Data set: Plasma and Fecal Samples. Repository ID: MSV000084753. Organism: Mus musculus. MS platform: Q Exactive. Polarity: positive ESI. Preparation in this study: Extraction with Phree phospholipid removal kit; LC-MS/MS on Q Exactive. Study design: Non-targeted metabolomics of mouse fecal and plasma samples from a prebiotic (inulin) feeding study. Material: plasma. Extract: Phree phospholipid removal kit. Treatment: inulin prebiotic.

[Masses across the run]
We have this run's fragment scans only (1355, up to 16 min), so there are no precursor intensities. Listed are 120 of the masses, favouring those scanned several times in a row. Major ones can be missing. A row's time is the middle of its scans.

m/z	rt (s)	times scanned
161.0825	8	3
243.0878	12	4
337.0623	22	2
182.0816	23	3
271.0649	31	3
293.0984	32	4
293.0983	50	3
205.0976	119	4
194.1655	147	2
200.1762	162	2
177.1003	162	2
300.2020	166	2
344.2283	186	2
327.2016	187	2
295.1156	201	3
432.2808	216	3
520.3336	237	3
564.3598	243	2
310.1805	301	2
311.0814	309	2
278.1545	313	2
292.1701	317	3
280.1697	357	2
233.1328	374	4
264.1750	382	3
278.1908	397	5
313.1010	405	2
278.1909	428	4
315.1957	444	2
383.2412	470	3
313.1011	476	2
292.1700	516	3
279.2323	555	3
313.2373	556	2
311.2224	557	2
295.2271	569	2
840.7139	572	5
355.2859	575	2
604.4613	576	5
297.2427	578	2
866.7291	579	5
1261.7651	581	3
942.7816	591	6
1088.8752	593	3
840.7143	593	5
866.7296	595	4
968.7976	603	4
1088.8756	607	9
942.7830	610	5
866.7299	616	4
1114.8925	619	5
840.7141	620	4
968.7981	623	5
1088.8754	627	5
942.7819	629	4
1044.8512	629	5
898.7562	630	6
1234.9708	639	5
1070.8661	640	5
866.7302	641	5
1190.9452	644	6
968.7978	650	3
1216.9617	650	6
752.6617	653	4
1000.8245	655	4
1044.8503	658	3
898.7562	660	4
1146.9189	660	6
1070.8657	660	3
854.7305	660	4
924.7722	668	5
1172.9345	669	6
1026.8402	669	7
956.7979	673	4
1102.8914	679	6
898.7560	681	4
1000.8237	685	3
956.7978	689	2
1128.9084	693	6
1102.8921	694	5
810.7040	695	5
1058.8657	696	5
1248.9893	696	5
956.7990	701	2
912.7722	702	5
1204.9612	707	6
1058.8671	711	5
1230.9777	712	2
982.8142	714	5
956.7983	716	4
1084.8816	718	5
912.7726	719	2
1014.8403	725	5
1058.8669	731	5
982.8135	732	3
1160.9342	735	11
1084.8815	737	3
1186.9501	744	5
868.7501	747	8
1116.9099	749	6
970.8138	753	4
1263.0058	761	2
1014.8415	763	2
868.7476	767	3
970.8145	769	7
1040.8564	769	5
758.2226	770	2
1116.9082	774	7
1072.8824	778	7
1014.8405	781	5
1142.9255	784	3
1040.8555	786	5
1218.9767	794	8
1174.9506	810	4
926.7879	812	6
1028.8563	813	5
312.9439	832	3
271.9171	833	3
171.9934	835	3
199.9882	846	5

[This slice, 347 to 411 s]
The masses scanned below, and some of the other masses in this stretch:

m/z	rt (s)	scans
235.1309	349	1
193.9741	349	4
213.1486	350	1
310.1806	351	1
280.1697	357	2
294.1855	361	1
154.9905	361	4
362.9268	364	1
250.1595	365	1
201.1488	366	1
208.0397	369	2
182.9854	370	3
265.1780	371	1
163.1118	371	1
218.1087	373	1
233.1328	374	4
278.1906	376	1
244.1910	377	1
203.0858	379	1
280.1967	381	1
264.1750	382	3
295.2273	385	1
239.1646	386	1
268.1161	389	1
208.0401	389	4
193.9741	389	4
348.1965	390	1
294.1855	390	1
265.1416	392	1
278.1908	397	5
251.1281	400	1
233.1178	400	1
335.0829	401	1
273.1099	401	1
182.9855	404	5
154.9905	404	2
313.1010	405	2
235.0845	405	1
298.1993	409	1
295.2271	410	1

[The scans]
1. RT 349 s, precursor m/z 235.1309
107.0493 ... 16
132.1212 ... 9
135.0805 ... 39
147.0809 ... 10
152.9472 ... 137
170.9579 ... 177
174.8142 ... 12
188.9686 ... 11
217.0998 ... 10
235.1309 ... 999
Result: Composition C12H20NaO3+; not identified further. Another ion of the same compound would help confirm this.

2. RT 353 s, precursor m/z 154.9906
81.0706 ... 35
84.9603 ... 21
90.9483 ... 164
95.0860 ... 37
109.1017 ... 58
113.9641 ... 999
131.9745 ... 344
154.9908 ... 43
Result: Probably not a sample metabolite as such: iron adduct ion, FeC4H7N2O+.

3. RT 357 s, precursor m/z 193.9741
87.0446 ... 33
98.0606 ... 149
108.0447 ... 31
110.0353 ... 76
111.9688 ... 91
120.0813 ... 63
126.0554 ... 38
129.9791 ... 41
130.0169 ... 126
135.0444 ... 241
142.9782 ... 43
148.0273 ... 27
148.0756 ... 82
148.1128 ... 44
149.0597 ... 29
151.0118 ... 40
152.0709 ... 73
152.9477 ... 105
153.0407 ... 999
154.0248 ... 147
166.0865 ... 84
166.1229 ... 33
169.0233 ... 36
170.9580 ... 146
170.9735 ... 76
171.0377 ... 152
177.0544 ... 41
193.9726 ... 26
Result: Unassigned.

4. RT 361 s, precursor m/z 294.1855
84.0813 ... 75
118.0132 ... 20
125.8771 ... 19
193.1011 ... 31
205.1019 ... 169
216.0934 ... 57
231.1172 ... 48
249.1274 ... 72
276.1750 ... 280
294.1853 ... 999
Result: Tentatively E-10-Hydroxyamitriptyline, CN(C)CCC=C1c2ccccc2CC(O)c2ccccc21 (C20H23NO, [M+H]+). Class: Dibenzocycloheptenes.
Assigned peaks: 84.0813 = C5H10N+ | 193.1011 = C15H13+ | 205.1019 = C16H13+ (C4H11NO lost) | 216.0934 = C17H12+• | 231.1172 = C18H15+ | 249.1274 = C18H17O+ (C2H7N lost) | 276.1750 = C20H22N+ (H2O lost) | 294.1853 = precursor
Chance of each structure for C20H23NO [M+H]+: 56% E-10-Hydroxyamitriptyline, CN(C)CCC=C1c2ccccc2CC(O)c2ccccc21 | 10% CN(C)CCCC1(O)C=c2ccccc2=Cc2ccccc21 | 34% something else

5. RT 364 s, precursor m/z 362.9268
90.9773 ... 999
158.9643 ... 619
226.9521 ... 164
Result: Likely salt cluster ion.

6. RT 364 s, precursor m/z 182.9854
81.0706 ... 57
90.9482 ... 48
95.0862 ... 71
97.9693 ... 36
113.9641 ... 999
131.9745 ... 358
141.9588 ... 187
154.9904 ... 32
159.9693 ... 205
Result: Likely inorganic or metal-containing ion.

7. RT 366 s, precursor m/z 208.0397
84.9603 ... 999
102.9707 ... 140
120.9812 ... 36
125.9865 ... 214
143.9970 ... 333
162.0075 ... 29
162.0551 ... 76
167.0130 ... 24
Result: Probably not a sample metabolite as such: calcium adduct ion, CaC7H10N3O2+.

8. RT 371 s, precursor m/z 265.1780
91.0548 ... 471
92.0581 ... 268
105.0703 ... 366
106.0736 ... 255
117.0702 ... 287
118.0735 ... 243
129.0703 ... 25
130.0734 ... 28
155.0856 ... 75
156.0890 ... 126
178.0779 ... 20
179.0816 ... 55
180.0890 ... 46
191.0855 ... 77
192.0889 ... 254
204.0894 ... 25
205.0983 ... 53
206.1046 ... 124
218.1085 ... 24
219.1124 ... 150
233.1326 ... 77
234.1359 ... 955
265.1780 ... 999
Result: Ion formula probably C19H22N+. What was isolated is the M+1 isotope of that ion.

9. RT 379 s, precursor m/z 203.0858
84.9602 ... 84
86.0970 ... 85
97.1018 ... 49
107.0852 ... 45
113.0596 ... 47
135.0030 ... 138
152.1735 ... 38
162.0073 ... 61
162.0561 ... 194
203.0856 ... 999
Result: Low-mass fragments fit 97.1018 C7H13+, 86.0970 C5H12N+. Often a marker: 86.0970 (leucine or isoleucine immonium); isomers are possible.

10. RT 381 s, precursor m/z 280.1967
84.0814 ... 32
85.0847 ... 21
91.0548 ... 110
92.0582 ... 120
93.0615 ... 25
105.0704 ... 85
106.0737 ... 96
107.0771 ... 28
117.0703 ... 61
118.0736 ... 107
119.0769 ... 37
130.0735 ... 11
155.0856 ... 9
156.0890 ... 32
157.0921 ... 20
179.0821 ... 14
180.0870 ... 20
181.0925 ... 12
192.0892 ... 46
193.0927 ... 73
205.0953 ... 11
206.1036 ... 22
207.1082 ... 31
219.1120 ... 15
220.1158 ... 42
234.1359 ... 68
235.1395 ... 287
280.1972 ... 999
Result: Losses from the precursor: C2H7N to 235.1395.

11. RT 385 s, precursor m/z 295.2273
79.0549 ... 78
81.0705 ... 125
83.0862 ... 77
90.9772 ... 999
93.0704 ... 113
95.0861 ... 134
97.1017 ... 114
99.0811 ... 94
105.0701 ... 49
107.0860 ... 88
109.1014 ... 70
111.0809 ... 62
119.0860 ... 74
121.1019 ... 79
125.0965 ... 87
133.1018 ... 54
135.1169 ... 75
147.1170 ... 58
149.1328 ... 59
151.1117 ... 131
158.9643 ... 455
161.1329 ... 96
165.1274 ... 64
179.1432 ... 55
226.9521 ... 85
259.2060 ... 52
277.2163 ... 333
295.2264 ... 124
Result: C18H31O3+; most likely C18H30O3 as [M+H]+. No structure assigned. Much of the strong signal is not assigned to this ion.

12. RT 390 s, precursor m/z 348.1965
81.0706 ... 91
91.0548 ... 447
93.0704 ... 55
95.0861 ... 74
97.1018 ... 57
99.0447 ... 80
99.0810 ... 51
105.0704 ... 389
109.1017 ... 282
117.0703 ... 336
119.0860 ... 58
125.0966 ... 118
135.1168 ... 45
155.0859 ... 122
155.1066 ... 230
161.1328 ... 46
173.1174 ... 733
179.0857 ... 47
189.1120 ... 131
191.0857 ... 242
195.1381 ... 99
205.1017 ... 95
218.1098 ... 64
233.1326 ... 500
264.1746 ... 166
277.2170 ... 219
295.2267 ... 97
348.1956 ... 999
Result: C23H26NO2+; most likely C23H25NO2 as [M+H]+. No structure assigned. Class: Dibenzocycloheptenes.
Assigned peaks: 81.0706 = C6H9+ | 91.0548 = C7H7+ | 93.0704 = C7H9+ | 95.0861 = C7H11+ | 97.1018 = C7H13+ | 99.0447 = C5H7O2+ | 99.0810 = C6H11O+ | 105.0704 = C8H9+ | 109.1017 = C8H13+ | 117.0703 = C9H9+ | 119.0860 = C9H11+ | 125.0966 = C8H13O+ | 135.1168 = C10H15+ | 155.0859 = C12H11+ | 155.1066 = C9H15O2+ | 161.1328 = C12H17+ | 179.0857 = C14H11+ | 191.0857 = C15H11+ | 195.1381 = C12H19O2+ | 205.1017 = C16H13+ | 233.1326 = C18H17+ | 264.1746 = C19H22N+ (C4H4O2 lost) | 348.1956 = precursor
Chance of each structure for C23H25NO2 [M+H]+: 27% O=C(O)C1CCCN1CCC=C1c2ccccc2CCc2ccccc21 | 73% something else

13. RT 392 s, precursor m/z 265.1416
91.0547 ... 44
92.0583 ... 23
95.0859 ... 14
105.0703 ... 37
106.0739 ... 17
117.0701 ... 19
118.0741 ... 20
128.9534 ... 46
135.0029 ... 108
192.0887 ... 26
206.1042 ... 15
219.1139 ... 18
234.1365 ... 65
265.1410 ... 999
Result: Low-mass fragments fit 95.0859 C7H11+.

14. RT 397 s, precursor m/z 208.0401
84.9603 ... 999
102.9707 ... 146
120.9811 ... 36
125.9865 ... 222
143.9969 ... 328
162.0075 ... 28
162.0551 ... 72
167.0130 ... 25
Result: Probably not a sample metabolite as such: calcium adduct ion, CaC7H10N3O2+.

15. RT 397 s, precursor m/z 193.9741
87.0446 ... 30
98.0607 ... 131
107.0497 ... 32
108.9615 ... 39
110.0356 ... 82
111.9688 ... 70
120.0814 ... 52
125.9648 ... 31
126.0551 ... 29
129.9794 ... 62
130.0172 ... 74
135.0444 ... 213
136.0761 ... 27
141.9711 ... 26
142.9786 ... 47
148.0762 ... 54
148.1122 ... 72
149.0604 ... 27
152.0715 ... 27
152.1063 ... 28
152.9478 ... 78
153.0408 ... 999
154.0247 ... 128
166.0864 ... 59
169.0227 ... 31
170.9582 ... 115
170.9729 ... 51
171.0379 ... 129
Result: Not annotated.

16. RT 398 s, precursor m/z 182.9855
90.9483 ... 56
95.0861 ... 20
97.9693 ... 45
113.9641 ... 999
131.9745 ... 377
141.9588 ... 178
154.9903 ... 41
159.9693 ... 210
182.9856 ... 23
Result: Likely inorganic or metal-containing ion.

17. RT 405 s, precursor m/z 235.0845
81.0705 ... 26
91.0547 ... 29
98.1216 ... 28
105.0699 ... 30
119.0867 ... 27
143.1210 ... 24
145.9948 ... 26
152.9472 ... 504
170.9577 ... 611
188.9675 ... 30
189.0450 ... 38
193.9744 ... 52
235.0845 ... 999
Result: Likely inorganic or metal-containing ion.

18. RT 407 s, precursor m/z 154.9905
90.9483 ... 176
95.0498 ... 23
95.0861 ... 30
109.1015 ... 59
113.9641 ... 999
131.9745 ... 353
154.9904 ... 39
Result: Probably not a sample metabolite as such: iron adduct ion, FeC4H7N2O+.

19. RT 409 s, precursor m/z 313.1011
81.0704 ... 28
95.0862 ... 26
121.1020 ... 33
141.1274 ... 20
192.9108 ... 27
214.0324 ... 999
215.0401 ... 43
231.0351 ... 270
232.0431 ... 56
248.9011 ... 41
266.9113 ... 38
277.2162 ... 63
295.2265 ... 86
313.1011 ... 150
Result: Ion formula probably C17H17N2O2S+.
Assigned peaks: 214.0324 = C12H8NOS+ (C5H9NO lost) | 231.0351 = C12H9NO2S+• | 232.0431 = C12H10NO2S+ (C5H7N lost) | 313.1011 = precursor

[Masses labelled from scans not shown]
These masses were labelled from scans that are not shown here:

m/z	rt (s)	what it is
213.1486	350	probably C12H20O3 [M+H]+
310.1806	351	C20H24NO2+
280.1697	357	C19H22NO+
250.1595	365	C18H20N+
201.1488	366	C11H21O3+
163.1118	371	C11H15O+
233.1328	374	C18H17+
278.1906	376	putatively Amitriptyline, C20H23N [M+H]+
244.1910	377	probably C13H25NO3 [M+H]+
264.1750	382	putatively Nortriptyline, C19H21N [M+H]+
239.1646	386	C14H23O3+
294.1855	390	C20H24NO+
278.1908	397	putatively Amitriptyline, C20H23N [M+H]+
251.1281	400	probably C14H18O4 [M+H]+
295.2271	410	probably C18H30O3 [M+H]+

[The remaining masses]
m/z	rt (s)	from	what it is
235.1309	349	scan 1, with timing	probably [M+Na]+ of the molecule that gives 213.1486 (C12H20O3)
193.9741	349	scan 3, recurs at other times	unknown (perhaps background, or a peak's tail)
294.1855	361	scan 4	tentatively E-10-Hydroxyamitriptyline, C20H23NO [M+H]+
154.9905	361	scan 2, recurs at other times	probably an iron adduct ion (perhaps background, or a peak's tail)
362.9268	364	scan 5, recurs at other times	probably a salt cluster ion (perhaps background, or a peak's tail)
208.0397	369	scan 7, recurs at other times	probably a calcium adduct ion (perhaps background, or a peak's tail)
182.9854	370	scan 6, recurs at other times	probably an inorganic or metal-containing ion (perhaps background, or a peak's tail)
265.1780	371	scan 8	perhaps an isotope peak of C19H22N+
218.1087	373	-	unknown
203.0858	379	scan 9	unknown
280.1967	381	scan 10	unknown
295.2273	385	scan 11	probably C18H30O3 [M+H]+ (the spectrum may be mixed)
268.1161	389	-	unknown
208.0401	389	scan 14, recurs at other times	probably a calcium adduct ion (perhaps background, or a peak's tail)
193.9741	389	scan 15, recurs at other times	unknown (perhaps background, or a peak's tail)
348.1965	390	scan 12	probably C23H25NO2 [M+H]+
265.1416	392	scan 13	unknown
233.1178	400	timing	probably [M+H-H2O]+ of the molecule that gives 251.1281 (C14H18O4)
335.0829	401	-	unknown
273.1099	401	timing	probably [M+Na]+ of the molecule that gives 251.1281 (C14H18O4)
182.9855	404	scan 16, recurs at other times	probably an inorganic or metal-containing ion (perhaps background, or a peak's tail)
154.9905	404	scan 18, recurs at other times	probably an iron adduct ion (perhaps background, or a peak's tail)
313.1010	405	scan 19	tentatively C17H17N2O2S+
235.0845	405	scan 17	probably an inorganic or metal-containing ion
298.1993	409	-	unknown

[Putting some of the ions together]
- At 350 s, 2 masses probably come from one molecule, C12H20O3: 213.1486 [M+H]+ and 235.1309 [M+Na]+.
- At 400 s, 3 masses probably come from one molecule, C14H18O4: 251.1281 [M+H]+, 273.1099 [M+Na]+ and 233.1178 [M+H-H2O]+.